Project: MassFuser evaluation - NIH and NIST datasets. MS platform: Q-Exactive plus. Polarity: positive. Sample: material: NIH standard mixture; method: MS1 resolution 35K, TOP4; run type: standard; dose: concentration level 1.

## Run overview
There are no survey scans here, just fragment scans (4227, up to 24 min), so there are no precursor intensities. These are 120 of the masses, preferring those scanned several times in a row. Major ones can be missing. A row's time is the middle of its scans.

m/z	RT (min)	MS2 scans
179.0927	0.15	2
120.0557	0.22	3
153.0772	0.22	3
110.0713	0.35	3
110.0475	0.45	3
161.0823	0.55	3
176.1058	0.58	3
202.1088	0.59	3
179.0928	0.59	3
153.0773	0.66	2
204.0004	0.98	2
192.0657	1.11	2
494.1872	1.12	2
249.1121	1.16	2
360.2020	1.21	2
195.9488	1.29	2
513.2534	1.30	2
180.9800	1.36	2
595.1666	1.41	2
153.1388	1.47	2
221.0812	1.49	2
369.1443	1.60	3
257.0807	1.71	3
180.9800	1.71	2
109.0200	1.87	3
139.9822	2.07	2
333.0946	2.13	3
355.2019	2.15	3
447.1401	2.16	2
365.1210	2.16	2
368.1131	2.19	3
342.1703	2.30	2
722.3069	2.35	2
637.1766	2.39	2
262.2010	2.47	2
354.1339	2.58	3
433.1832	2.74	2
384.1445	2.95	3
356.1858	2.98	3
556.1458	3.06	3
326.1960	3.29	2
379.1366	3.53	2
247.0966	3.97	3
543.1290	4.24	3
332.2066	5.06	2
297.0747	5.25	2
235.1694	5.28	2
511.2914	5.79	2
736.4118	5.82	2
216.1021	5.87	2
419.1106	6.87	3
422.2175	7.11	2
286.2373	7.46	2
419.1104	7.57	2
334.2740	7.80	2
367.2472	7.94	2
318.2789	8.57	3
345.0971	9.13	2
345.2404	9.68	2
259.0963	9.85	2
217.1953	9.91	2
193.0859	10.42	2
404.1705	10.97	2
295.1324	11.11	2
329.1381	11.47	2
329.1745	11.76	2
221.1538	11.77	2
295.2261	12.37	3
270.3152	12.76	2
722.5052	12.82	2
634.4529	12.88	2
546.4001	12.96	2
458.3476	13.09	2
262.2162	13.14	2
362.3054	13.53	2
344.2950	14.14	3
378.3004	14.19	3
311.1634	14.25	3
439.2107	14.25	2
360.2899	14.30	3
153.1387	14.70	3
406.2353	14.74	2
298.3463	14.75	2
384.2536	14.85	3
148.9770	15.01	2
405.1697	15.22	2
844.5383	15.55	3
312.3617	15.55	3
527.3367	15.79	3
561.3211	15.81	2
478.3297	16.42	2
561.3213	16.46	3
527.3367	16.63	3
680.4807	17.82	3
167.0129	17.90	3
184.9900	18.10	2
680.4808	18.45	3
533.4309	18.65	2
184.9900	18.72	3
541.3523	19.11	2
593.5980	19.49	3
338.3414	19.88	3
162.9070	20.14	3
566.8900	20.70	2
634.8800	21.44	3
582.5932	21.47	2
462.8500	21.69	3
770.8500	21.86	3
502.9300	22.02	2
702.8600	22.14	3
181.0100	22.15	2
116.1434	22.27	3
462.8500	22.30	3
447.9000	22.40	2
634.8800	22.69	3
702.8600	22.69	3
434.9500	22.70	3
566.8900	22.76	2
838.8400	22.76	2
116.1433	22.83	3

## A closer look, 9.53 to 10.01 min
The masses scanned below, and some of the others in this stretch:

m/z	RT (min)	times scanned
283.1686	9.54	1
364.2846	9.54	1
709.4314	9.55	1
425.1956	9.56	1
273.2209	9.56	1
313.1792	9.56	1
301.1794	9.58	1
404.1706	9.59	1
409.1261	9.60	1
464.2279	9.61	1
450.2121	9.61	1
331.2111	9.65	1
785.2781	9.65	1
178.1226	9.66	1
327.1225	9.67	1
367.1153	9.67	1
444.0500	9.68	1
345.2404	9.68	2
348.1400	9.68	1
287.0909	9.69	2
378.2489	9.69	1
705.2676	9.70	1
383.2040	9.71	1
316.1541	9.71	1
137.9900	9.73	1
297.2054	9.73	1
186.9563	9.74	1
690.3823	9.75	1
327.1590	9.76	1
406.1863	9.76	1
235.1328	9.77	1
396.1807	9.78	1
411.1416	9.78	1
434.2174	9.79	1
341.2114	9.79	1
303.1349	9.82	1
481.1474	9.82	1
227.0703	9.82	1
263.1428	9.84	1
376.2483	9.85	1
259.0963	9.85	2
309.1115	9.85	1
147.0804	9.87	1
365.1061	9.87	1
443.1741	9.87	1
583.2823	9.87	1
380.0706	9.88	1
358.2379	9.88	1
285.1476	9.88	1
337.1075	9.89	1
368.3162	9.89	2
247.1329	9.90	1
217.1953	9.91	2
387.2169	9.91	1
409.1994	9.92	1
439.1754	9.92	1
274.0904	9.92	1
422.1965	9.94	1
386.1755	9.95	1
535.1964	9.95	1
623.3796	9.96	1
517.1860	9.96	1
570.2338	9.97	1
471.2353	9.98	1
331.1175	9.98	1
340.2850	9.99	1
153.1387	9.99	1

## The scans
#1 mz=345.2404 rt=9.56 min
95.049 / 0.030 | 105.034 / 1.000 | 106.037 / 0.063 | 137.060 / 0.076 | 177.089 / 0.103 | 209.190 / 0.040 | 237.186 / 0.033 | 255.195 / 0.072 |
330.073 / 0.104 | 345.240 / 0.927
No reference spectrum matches. Candidate ion formulas, none certain: C20H34NaO3+ 0.31.

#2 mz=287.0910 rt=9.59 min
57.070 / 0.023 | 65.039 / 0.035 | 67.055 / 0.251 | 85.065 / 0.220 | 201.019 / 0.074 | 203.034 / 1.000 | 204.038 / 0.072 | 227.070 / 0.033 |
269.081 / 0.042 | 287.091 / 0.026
The ion is C16H15O5+. Estimated probability 1.00. Likely class: Coumarins and derivatives. May be an in-source fragment.
Peak formulas, by exact mass:
- 67.055: C5H7+
- 85.065: C5H9O+
- 203.034: C11H7O4+
- 269.081: C16H13O4+
- 287.091: C16H15O5+ (precursor)

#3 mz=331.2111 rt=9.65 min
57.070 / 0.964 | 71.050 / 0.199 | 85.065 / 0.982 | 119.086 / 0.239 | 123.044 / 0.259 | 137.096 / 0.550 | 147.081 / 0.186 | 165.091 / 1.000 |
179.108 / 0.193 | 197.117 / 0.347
Best ion formula, uncertain: C17H31O6+. The call may need more than this one scan. Estimated probability 0.57.
Peak formulas, by exact mass:
- 57.070: C4H9+
- 71.050: C4H7O+
- 85.065: C5H9O+
- 119.086: C9H11+
- 123.044: C7H7O2+
- 137.096: C9H13O+
- 147.081: C10H11O+
- 165.091: C10H13O2+
- 179.108: C11H15O2+
- 197.117: C11H17O3+

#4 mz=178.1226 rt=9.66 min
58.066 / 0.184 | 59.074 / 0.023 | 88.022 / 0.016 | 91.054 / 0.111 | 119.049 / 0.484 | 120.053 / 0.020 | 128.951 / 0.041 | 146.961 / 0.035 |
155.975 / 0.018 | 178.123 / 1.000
The ion is C11H16NO+. Estimated probability 1.00. Likely class: Benzene and substituted derivatives.
Peak formulas, by exact mass:
- 58.066: C3H8N+
- 91.054: C7H7+
- 119.049: C8H7O+
- 178.123: C11H16NO+ (precursor)
Chance of each structure for C11H16NO [M]+:
- 0.34 (3-formylphenyl)methyl-trimethylazanium, C[N+](C)(C)Cc1cccc(C=O)c1
- 0.27 (2-formylphenyl)methyl-trimethylazanium, C[N+](C)(C)Cc1ccccc1C=O
- 0.16 trimethyl(phenacyl)azanium, C[N+](C)(C)CC(=O)c1ccccc1
- 0.04 (4-formylphenyl)methyl-trimethylazanium, C[N+](C)(C)Cc1ccc(C=O)cc1
- 0.19 not listed

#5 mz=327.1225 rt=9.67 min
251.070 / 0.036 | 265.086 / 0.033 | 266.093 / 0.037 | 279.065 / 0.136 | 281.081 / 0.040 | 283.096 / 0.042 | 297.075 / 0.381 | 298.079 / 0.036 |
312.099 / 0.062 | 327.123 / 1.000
The ion is C19H19O5+. Estimated probability 0.99.
Peak formulas, by exact mass:
- 251.070: C16H11O3+
- 265.086: C17H13O3+
- 279.065: C17H11O4+
- 281.081: C17H13O4+
- 283.096: C17H15O4+
- 297.075: C17H13O5+
- 312.099: C18H16O5+•
- 327.123: C19H19O5+ (precursor)

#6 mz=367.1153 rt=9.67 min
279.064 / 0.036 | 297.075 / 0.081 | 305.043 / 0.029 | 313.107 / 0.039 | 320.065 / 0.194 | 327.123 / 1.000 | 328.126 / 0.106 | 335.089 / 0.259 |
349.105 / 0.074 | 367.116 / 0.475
C19H20NaO6+; most likely C19H20O6 as [M+Na]+. No structure assigned. Estimated probability 0.94.
Peak formulas, by exact mass:
- 297.075: C17H13O5+
- 327.123: C19H19O5+
- 335.089: C18H16NaO5+
- 349.105: C19H18NaO5+
- 367.116: C19H20NaO6+ (precursor)

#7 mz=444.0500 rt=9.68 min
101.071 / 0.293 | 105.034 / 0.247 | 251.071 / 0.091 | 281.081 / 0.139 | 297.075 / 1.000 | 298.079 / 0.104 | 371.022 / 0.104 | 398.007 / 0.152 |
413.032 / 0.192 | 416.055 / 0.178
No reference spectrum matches. Candidate ion formulas, none certain: C19H14N3O8S+ 0.83. Assuming C19H14N3O8S+: assigned product ions: 416.055 C18H14N3O7S+, 371.022 C18H11O7S+, 297.075 C17H13O5+, 281.081 C17H13O4+, 251.071 C16H11O3+, 105.034 C7H5O+. Precursor loses CO to 416.055, C2H6O to 398.007.

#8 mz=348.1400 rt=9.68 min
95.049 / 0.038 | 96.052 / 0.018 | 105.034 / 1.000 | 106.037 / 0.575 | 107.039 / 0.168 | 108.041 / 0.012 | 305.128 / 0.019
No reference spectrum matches. Candidate ion formulas, none certain: C13H22N3O8+ 0.56. Top candidate: [M+H]+ of C13H21N3O8.

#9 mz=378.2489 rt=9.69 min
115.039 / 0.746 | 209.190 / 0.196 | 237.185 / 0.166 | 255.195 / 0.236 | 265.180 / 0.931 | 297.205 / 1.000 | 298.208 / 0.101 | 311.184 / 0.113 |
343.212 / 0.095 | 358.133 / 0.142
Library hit: O=C(CCC(O)(C(=O)O)C(CCCCCCCCCC)C(=O)O)OC; C18H32O7; [M+NH4]+. Chain, branch and double-bond positions are not determined. Belongs to Organic acids and derivatives / Carboxylic acids and derivatives.
Peak formulas, by exact mass:
- 115.039: C5H7O3+
- 209.190: C14H25O+
- 237.185: C15H25O2+
- 255.195: C15H27O3+
- 265.180: C16H25O3+
- 297.205: C17H29O4+
- 343.212: C18H31O6+

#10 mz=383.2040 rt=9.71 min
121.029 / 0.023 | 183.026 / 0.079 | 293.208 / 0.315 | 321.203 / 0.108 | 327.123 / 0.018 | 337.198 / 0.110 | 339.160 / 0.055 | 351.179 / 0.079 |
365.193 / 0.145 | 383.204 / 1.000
Comes out with scan 9, and together they fit one molecule, C18H32O7, as [M+NH4]+ there and [M+Na]+ here. [M+Na]+ of C18H32O7; a weak lead is CCCCCCCCCCC(C(=O)O)C(O)(CCC(=O)OC)C(=O)O or something close to it. Estimated probability 0.58. Likely class: Carboxylic acids and derivatives.
Peak formulas, by exact mass:
- 121.029: C7H5O2+
- 183.026: C6H8NaO5+
- 293.208: C16H30NaO3+
- 321.203: C17H30NaO4+
- 337.198: C17H30NaO5+
- 351.179: C17H28NaO6+
- 365.193: C18H30NaO6+
- 383.204: C18H32NaO7+ (precursor)
Chance of each structure for C18H32O7 [M+Na]+:
- 0.28 CCCCCCCCCCC(C(=O)O)C(O)(CCC(=O)OC)C(=O)O
- 0.06 2-(6-ethoxycarbonylundecan-6-yl)-2-hydroxybutanedioic acid, CCCCCC(CCCCC)(C(=O)OCC)C(O)(CC(=O)O)C(=O)O
- 0.03 3,5-diethyl-4-hydroxyundecane-2,3,4-tricarboxylic acid, CCCCCCC(CC)(C(=O)O)C(O)(C(=O)O)C(CC)(CC)C(=O)O
- 0.63 not listed

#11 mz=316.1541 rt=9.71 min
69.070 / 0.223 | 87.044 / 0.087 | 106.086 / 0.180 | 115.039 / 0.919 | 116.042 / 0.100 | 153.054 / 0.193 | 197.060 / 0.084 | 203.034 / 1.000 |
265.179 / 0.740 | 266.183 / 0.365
Best ion formula, uncertain: C18H22NO4+. This scan alone may not settle the call. Estimated probability 0.74.
Peak formulas, by exact mass:
- 69.070: C5H9+
- 87.044: C4H7O2+
- 106.086: C4H12NO2+
- 115.039: C5H7O3+
- 153.054: C8H9O3+
- 197.060: C13H9O2+
- 203.034: C11H7O4+

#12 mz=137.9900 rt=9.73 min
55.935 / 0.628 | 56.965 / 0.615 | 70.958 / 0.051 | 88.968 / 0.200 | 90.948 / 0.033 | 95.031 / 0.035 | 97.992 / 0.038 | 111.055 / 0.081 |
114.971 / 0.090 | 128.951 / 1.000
Reads as inorganic or metal-containing ion. Estimated probability 0.80.

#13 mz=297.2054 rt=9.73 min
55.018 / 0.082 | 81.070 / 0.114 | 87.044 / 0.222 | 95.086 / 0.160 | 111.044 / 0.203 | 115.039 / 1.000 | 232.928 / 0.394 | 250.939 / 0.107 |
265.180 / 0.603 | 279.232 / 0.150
Best ion formula, uncertain: C17H29O4+. Estimated probability 0.89.
Peak formulas, by exact mass:
- 55.018: C3H3O+
- 81.070: C6H9+
- 87.044: C4H7O2+
- 95.086: C7H11+
- 111.044: C6H7O2+
- 115.039: C5H7O3+
- 265.180: C16H25O3+

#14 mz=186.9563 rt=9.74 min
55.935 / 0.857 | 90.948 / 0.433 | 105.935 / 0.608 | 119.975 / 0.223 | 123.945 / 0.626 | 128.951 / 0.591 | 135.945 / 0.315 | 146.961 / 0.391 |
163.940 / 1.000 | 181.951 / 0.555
Reads as inorganic or metal-containing ion. Estimated probability 0.80.

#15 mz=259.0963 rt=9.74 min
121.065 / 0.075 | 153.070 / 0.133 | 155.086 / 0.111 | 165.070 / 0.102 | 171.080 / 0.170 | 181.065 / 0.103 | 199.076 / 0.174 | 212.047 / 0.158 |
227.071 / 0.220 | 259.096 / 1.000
The ion is C15H15O4+. Estimated probability 1.00.
Peak formulas, by exact mass:
- 121.065: C8H9O+
- 153.070: C12H9+
- 155.086: C12H11+
- 165.070: C13H9+
- 171.080: C12H11O+
- 181.065: C13H9O+
- 199.076: C13H11O2+
- 212.047: C13H8O3+•
- 227.071: C14H11O3+
- 259.096: C15H15O4+ (precursor)

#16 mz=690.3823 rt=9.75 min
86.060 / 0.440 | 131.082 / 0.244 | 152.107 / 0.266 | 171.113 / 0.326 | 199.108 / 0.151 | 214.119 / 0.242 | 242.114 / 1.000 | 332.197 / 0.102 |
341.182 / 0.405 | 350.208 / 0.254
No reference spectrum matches. No formula scored well. By mass alone: 171.113 C8H15N2O2+, 152.107 C9H14NO+, 131.082 C5H11N2O2+, 86.060 C4H8NO+.

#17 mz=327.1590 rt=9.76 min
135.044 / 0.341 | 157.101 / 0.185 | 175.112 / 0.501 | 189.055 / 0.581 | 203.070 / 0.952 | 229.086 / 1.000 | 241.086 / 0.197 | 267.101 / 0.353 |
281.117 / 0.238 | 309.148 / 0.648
The ion is C20H23O4+. Estimated probability 1.00.
Peak formulas, by exact mass:
- 135.044: C8H7O2+
- 157.101: C12H13+
- 175.112: C12H15O+
- 189.055: C11H9O3+
- 203.070: C12H11O3+
- 229.086: C14H13O3+
- 241.086: C15H13O3+
- 267.101: C17H15O3+
- 281.117: C18H17O3+
- 309.148: C20H21O3+

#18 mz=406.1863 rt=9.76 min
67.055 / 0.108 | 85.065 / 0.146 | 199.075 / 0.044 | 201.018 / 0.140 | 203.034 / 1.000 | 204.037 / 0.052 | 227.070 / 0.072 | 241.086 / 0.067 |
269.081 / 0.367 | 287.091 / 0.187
Formula C21H24O7, ion [M+NH4]+. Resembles Heraclenol 2'-(3-methylbutanoate) (CC(C)CC(=O)OC(COc1c2occc2cc2ccc(=O)oc12)C(C)(C)O) but not peak for peak; possibly an isomer. Belongs to Phenylpropanoids and polyketides / Coumarins and derivatives.
Peak formulas, by exact mass:
- 85.065: C5H9O+
- 199.075: C13H11O2+
- 203.034: C11H7O4+
- 227.070: C14H11O3+
- 241.086: C15H13O3+
- 287.091: C16H15O5+

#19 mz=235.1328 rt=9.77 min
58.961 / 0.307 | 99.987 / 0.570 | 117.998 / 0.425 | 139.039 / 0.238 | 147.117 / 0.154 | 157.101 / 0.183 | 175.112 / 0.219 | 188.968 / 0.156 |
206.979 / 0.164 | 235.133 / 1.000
The ion is C14H19O3+. Estimated probability 0.91.
Peak formulas, by exact mass:
- 139.039: C7H7O3+
- 147.117: C11H15+
- 157.101: C12H13+
- 175.112: C12H15O+
- 235.133: C14H19O3+ (precursor)
Chance of each structure for C14H18O3 [M+H]+:
- 0.12 COC(=O)C1=CC(=O)C2(C)CCC=C(C)C2C1
- 0.88 not listed

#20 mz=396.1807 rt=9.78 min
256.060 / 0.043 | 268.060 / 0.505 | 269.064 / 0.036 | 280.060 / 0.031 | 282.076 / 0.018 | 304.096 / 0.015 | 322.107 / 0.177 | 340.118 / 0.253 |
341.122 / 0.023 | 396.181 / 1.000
C23H26NO5+; most likely C23H25NO5 as [M+H]+. No structure assigned. Estimated probability 0.87. Likely class: Quinolines and derivatives.
Peak formulas, by exact mass:
- 256.060: C14H10NO4+
- 268.060: C15H10NO4+
- 280.060: C16H10NO4+
- 322.107: C19H16NO4+
- 340.118: C19H18NO5+
- 396.181: C23H26NO5+ (precursor)

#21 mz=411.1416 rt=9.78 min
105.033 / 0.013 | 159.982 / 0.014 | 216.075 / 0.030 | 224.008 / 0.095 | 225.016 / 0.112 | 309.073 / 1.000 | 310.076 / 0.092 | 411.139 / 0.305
Appears at about the same time as scan 18, and the two masses fit one molecule, C21H24O7, as [M+NH4]+ there and [M+Na]+ here. [M+Na]+ of C21H24O7; a weak lead is Heraclenol 2'-(3-methylbutanoate), CC(C)CC(=O)OC(COc1c2occc2cc2ccc(=O)oc12)C(C)(C)O or something close to it. Estimated probability 0.61. Likely class: Coumarins and derivatives.
Peak formulas, by exact mass:
- 225.016: C11H6NaO4+
- 309.073: C16H14NaO5+
- 411.139: C21H24NaO7+ (precursor)
Chance of each structure for C21H24O7 [M+Na]+:
- 0.11 Heraclenol 2'-(3-methylbutanoate), CC(C)CC(=O)OC(COc1c2occc2cc2ccc(=O)oc12)C(C)(C)O
- 0.89 not listed

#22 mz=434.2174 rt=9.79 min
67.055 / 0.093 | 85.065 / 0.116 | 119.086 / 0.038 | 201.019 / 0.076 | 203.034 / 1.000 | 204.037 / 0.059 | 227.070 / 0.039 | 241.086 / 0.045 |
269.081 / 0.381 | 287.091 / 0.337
C23H32NO7+; most likely C23H28O7 as [M+NH4]+. No structure assigned. Estimated probability 0.99. Likely class: Coumarins and derivatives.
Peak formulas, by exact mass:
- 67.055: C5H7+
- 85.065: C5H9O+
- 203.034: C11H7O4+
- 241.086: C15H13O3+
- 287.091: C16H15O5+
Chance of each structure for C23H28O7 [M+NH4]+:
- 0.17 CCOC(C)(C)C(COc1c2occc2cc2ccc(=O)oc12)OC(=O)CC(C)C (in silico)
- 0.83 not listed

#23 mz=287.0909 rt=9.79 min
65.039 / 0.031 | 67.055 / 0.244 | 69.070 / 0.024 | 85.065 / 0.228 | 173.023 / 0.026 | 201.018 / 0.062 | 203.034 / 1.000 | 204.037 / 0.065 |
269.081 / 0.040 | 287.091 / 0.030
The ion is C16H15O5+. Estimated probability 1.00. Likely class: Coumarins and derivatives.
Peak formulas, by exact mass:
- 67.055: C5H7+
- 85.065: C5H9O+
- 203.034: C11H7O4+
- 269.081: C16H13O4+
- 287.091: C16H15O5+ (precursor)

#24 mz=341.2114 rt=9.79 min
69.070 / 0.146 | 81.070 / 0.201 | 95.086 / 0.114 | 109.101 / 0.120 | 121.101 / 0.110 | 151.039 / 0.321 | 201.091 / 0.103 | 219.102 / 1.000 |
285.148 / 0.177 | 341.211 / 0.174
The ion is C22H29O3+. Estimated probability 1.00.
Peak formulas, by exact mass:
- 69.070: C5H9+
- 81.070: C6H9+
- 95.086: C7H11+
- 109.101: C8H13+
- 121.101: C9H13+
- 151.039: C8H7O3+
- 201.091: C13H13O2+
- 219.102: C13H15O3+
- 285.148: C18H21O3+
- 341.211: C22H29O3+ (precursor)

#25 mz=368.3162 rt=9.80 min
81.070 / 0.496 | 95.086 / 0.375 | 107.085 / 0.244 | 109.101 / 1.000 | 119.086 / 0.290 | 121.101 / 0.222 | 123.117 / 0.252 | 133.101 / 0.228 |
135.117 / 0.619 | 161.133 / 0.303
C22H42NO3+; most likely C22H38O3 as [M+NH4]+. No structure assigned. Estimated probability 0.95.
Peak formulas, by exact mass:
- 81.070: C6H9+
- 95.086: C7H11+
- 107.085: C8H11+
- 109.101: C8H13+
- 119.086: C9H11+
- 121.101: C9H13+
- 123.117: C9H15+
- 133.101: C10H13+
- 135.117: C10H15+
- 161.133: C12H17+

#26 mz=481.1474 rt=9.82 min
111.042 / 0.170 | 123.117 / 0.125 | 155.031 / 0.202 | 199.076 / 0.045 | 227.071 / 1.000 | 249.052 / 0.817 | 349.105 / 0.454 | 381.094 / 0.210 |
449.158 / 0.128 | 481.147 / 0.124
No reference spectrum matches. No formula scored well. Precursor loses C5H8O4 to 349.105. By mass alone: 123.117 C9H15+.

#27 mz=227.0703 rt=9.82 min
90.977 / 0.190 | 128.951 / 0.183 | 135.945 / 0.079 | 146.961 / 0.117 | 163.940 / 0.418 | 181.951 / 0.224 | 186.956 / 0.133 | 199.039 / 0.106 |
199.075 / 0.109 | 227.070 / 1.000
Best ion formula, uncertain: C14H11O3+. Much of the strong signal is not assigned to this ion.

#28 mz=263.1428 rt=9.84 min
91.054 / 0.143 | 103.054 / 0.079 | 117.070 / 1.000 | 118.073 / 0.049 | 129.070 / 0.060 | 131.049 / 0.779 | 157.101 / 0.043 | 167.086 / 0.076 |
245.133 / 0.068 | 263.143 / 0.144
The ion is C19H19O+. Estimated probability 1.00.
Peak formulas, by exact mass:
- 91.054: C7H7+
- 103.054: C8H7+
- 117.070: C9H9+
- 129.070: C10H9+
- 131.049: C9H7O+
- 157.101: C12H13+
- 167.086: C13H11+
- 245.133: C19H17+
- 263.143: C19H19O+ (precursor)
Chance of each structure:
- 0.15 O=C(C=Cc1ccccc1)CCC=Cc1ccccc1 as [M+H]+ (in silico)
- 0.07 5-hydroxy-1,7-diphenylhept-1-en-3-one, O=C(C=Cc1ccccc1)CC(O)CCc1ccccc1 as [M+H-H2O]+
- 0.78 not listed

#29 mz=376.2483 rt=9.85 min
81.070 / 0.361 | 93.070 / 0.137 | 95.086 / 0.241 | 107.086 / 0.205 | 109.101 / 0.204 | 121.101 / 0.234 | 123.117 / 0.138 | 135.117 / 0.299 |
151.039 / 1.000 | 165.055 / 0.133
C22H30O4, [M+NH4]+: 4-hydroxy-3-[(2E,6E)-4-hydroxy-3,7,11-trimethyldodeca-2,6,10-trienyl]benzoic acid or an isomer (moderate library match). C(CC=C(C)C)C(C)=CCC(O)C(C)=CCc1cc(C(=O)O)ccc1O. (Lipids and lipid-like molecules / Prenol lipids).
Peak formulas, by exact mass:
- 81.070: C6H9+
- 93.070: C7H9+
- 95.086: C7H11+
- 107.086: C8H11+
- 109.101: C8H13+
- 121.101: C9H13+
- 123.117: C9H15+
- 135.117: C10H15+
- 151.039: C8H7O3+
- 165.055: C9H9O3+

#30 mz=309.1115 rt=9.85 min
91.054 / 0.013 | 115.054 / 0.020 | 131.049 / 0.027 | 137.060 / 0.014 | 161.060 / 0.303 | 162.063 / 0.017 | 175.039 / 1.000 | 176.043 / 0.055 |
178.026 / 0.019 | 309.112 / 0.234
Best ion formula, uncertain: C19H17O4+. Estimated probability 0.65.
Peak formulas, by exact mass:
- 161.060: C10H9O2+
- 175.039: C10H7O3+
- 309.112: C19H17O4+ (precursor)
Chance of each structure for C19H16O4 [M+H]+:
- 0.19 O-Methylpongamol, COC(=CC(=O)c1ccc2occc2c1OC)c1ccccc1
- 0.11 COc1ccc(C=CC(=O)c2ccc3occc3c2OC)cc1 (in silico)
- 0.70 not listed

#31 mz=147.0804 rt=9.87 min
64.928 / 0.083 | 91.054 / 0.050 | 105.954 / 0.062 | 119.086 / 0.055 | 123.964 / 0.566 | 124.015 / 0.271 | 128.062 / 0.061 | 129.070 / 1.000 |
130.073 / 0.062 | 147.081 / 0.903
The ion is C10H11O+. Estimated probability 1.00.
Peak formulas, by exact mass:
- 91.054: C7H7+
- 119.086: C9H11+
- 129.070: C10H9+
- 147.081: C10H11O+ (precursor)
Chance of each structure for C10H10O [M+H]+:
- 0.15 2-Tetralone, O=C1CCc2ccccc2C1
- 0.85 not listed

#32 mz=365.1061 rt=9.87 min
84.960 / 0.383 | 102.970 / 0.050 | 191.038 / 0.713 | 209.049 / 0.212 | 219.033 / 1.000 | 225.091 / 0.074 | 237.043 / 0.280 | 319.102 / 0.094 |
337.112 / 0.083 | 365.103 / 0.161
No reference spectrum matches. Candidate ion formulas, none certain: C15H23N2NaO3PS+ 0.18.

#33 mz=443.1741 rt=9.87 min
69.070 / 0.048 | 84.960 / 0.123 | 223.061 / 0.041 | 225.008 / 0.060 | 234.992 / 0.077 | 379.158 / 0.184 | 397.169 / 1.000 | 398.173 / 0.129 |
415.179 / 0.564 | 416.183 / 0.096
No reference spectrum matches. No formula scored well. Precursor loses CO to 415.179, CH2O2 to 397.169, CH2O2 + H2O to 379.158.

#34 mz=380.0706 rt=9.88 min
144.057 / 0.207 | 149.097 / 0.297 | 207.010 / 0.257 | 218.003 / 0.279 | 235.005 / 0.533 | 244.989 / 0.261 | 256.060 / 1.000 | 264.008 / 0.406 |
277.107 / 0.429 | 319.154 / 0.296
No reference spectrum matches. Candidate ion formulas, none certain: C16H15FN3O5S+ 0.39. By mass alone: 149.097 C10H13O+.

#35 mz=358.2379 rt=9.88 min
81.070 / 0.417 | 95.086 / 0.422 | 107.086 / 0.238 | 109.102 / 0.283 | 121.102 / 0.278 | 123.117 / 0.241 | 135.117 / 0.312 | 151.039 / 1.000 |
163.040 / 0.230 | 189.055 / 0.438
C22H32NO3+; most likely C22H28O3 as [M+NH4]+. No structure assigned. Estimated probability 0.87. Likely class: Prenol lipids.
Peak formulas, by exact mass:
- 81.070: C6H9+
- 95.086: C7H11+
- 107.086: C8H11+
- 109.102: C8H13+
- 121.102: C9H13+
- 123.117: C9H15+
- 135.117: C10H15+
- 151.039: C8H7O3+
- 163.040: C9H7O3+
- 189.055: C11H9O3+
Chance of each structure for C22H28O3 [M+NH4]+:
- 0.29 Piperochromenoic acid, CC(C)=CCCC(C)=CCCC1(C)C=Cc2cc(C(=O)O)ccc2O1
- 0.04 Gaudichaudianic Acid, CC(C)=CCCC1(C)C=Cc2cc(C(=O)O)cc(CC=C(C)C)c2O1
- 0.67 not listed

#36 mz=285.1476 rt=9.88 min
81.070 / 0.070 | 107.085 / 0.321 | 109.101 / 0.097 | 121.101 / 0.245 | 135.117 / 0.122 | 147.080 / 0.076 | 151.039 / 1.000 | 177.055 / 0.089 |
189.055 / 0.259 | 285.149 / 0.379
The ion is C18H21O3+. Estimated probability 0.97.
Peak formulas, by exact mass:
- 81.070: C6H9+
- 107.085: C8H11+
- 109.101: C8H13+
- 121.101: C9H13+
- 135.117: C10H15+
- 147.080: C10H11O+
- 151.039: C8H7O3+
- 177.055: C10H9O3+
- 189.055: C11H9O3+
- 285.149: C18H21O3+ (precursor)

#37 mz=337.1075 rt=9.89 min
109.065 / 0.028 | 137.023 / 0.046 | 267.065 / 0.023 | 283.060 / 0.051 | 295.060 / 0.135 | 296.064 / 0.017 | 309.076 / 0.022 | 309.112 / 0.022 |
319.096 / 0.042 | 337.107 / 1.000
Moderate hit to Glabrone, CC1(C)C=Cc2c(ccc(-c3coc4cc(O)ccc4c3=O)c2O)O1; C20H16O5 as [M+H]+. The formula is firmer than the structure. (Isoflavonoids).
Peak formulas, by exact mass:
- 109.065: C7H9O+
- 137.023: C7H5O3+
- 267.065: C16H11O4+
- 283.060: C16H11O5+
- 295.060: C17H11O5+
- 309.076: C18H13O5+
- 309.112: C19H17O4+
- 319.096: C20H15O4+
- 337.107: C20H17O5+ (precursor)

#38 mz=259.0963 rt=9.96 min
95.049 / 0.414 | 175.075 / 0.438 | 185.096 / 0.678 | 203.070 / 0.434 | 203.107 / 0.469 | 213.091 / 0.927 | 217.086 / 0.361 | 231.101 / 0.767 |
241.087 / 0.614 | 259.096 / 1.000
The ion is C15H15O4+. Estimated probability 1.00.
Peak formulas, by exact mass:
- 95.049: C6H7O+
- 175.075: C11H11O2+
- 185.096: C13H13O+
- 203.070: C12H11O3+
- 203.107: C13H15O2+
- 213.091: C14H13O2+
- 217.086: C13H13O3+
- 231.101: C14H15O3+
- 241.087: C15H13O3+
- 259.096: C15H15O4+ (precursor)

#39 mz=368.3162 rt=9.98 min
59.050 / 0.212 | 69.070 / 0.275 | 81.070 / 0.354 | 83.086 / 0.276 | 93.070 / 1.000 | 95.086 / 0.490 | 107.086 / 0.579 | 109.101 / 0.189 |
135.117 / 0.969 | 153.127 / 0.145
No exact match. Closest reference: FA 18:1;O ([M+CH3CN+H]+ 340.2846), shifted by +28.0313 (+C2H4). Formula C20H38O3, [M+CH3CN+H]+. The link is tentative.
Peak formulas, by exact mass:
- 81.070: C6H9+
- 83.086: C6H11+
- 93.070: C7H9+
- 95.086: C7H11+
- 107.086: C8H11+
- 109.101: C8H13+
- 135.117: C10H15+
- 153.127: C10H17O+

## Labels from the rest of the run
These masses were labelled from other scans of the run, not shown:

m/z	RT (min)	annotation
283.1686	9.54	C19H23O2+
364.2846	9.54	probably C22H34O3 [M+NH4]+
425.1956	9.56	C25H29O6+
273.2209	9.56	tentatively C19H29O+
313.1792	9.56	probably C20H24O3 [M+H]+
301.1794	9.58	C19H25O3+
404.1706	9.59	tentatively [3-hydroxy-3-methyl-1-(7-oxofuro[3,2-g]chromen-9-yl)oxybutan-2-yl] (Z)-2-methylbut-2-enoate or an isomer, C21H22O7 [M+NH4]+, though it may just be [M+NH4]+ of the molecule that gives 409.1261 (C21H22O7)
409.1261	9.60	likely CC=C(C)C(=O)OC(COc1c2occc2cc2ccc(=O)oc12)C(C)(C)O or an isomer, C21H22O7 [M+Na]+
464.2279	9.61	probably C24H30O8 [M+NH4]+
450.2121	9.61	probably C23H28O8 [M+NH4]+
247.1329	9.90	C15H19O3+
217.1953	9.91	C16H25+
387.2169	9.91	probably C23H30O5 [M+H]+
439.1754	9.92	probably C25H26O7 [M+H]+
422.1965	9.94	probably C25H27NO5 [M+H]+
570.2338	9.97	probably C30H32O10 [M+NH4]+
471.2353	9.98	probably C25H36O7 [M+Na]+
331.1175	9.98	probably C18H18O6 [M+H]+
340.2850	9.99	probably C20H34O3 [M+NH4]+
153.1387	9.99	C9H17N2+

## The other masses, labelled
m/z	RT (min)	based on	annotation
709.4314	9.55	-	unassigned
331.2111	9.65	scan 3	tentatively C17H31O6+
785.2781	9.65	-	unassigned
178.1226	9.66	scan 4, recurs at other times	C11H16NO+ (perhaps background, or a peak's tail)
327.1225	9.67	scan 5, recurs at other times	C19H19O5+ (perhaps background, or a peak's tail)
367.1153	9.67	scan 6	probably C19H20O6 [M+Na]+
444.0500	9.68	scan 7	unassigned
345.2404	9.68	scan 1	unassigned
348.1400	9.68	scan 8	unassigned
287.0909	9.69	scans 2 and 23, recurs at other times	C16H15O5+ (perhaps background, or a peak's tail)
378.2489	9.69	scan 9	putatively CCCCCCCCCCC(C(=O)O)C(O)(CCC(=O)OC)C(=O)O or an isomer, C18H32O7 [M+NH4]+
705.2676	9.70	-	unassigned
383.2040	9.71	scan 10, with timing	probably [M+Na]+ of the molecule that gives 378.2489 (putatively CCCCCCCCCCC(C(=O)O)C(O)(CCC(=O)OC)C(=O)O or an isomer)
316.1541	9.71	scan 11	tentatively C18H22NO4+
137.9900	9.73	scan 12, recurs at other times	probably an inorganic or metal-containing ion (perhaps background, or a peak's tail)
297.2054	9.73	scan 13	tentatively C17H29O4+
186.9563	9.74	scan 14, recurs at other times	probably an inorganic or metal-containing ion (perhaps background, or a peak's tail)
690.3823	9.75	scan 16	unassigned
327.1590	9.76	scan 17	C20H23O4+
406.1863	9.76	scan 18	tentatively Heraclenol 2'-(3-methylbutanoate) or an isomer, C21H24O7 [M+NH4]+
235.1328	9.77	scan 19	C14H19O3+
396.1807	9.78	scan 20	probably C23H25NO5 [M+H]+
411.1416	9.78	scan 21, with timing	probably [M+Na]+ of the molecule that gives 406.1863 (tentatively Heraclenol 2'-(3-methylbutanoate) or an isomer)
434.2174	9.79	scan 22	probably C23H28O7 [M+NH4]+
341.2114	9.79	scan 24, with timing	probably [M+H-H2O]+ of the molecule that gives 376.2483 (C22H30O4)
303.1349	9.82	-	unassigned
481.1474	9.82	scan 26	unassigned
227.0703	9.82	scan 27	tentatively C14H11O3+ (the spectrum may be mixed)
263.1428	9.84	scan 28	C19H19O+
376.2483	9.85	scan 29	tentatively 4-hydroxy-3-[(2E,6E)-4-hydroxy-3,7,11-trimethyldodeca-2,6,10-trienyl]benzoic acid or an isomer, C22H30O4 [M+NH4]+
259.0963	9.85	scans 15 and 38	C15H15O4+
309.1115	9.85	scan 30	tentatively C19H17O4+
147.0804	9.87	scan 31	C10H11O+
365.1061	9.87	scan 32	unassigned
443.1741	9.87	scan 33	unassigned
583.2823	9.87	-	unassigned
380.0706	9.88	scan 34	unassigned
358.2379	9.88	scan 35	probably C22H28O3 [M+NH4]+
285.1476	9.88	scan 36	C18H21O3+
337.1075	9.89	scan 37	tentatively Glabrone or an isomer, C20H16O5 [M+H]+
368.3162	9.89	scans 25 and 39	probably C22H38O3 [M+NH4]+
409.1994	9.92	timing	probably [M+Na]+ of the molecule that gives 387.2169 (C23H30O5)
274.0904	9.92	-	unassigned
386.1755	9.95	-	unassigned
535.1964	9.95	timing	probably [M+H-H2O]+ of the molecule that gives 570.2338 (C30H32O10)
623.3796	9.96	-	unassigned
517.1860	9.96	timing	probably [M+H-2H2O]+ of the molecule that gives 570.2338 (C30H32O10)

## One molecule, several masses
- At 9.69 min, 2 masses probably come from one molecule, putatively CCCCCCCCCCC(C(=O)O)C(O)(CCC(=O)OC)C(=O)O or an isomer (C18H32O7): 378.2489 [M+NH4]+ and 383.2040 [M+Na]+.
- At 9.76 min, 2 masses probably come from one molecule, tentatively Heraclenol 2'-(3-methylbutanoate) or an isomer (C21H24O7): 406.1863 [M+NH4]+ and 411.1416 [M+Na]+.
- At 9.85 min, 2 masses probably come from one molecule, tentatively 4-hydroxy-3-[(2E,6E)-4-hydroxy-3,7,11-trimethyldodeca-2,6,10-trienyl]benzoic acid or an isomer (C22H30O4): 376.2483 [M+NH4]+ and 341.2114 [M+H-H2O]+.
- At 9.91 min, 2 masses probably come from one molecule, C23H30O5: 387.2169 [M+H]+ and 409.1994 [M+Na]+.
- At 9.97 min, 3 masses probably come from one molecule, C30H32O10: 570.2338 [M+NH4]+, 535.1964 [M+H-H2O]+ and 517.1860 [M+H-2H2O]+.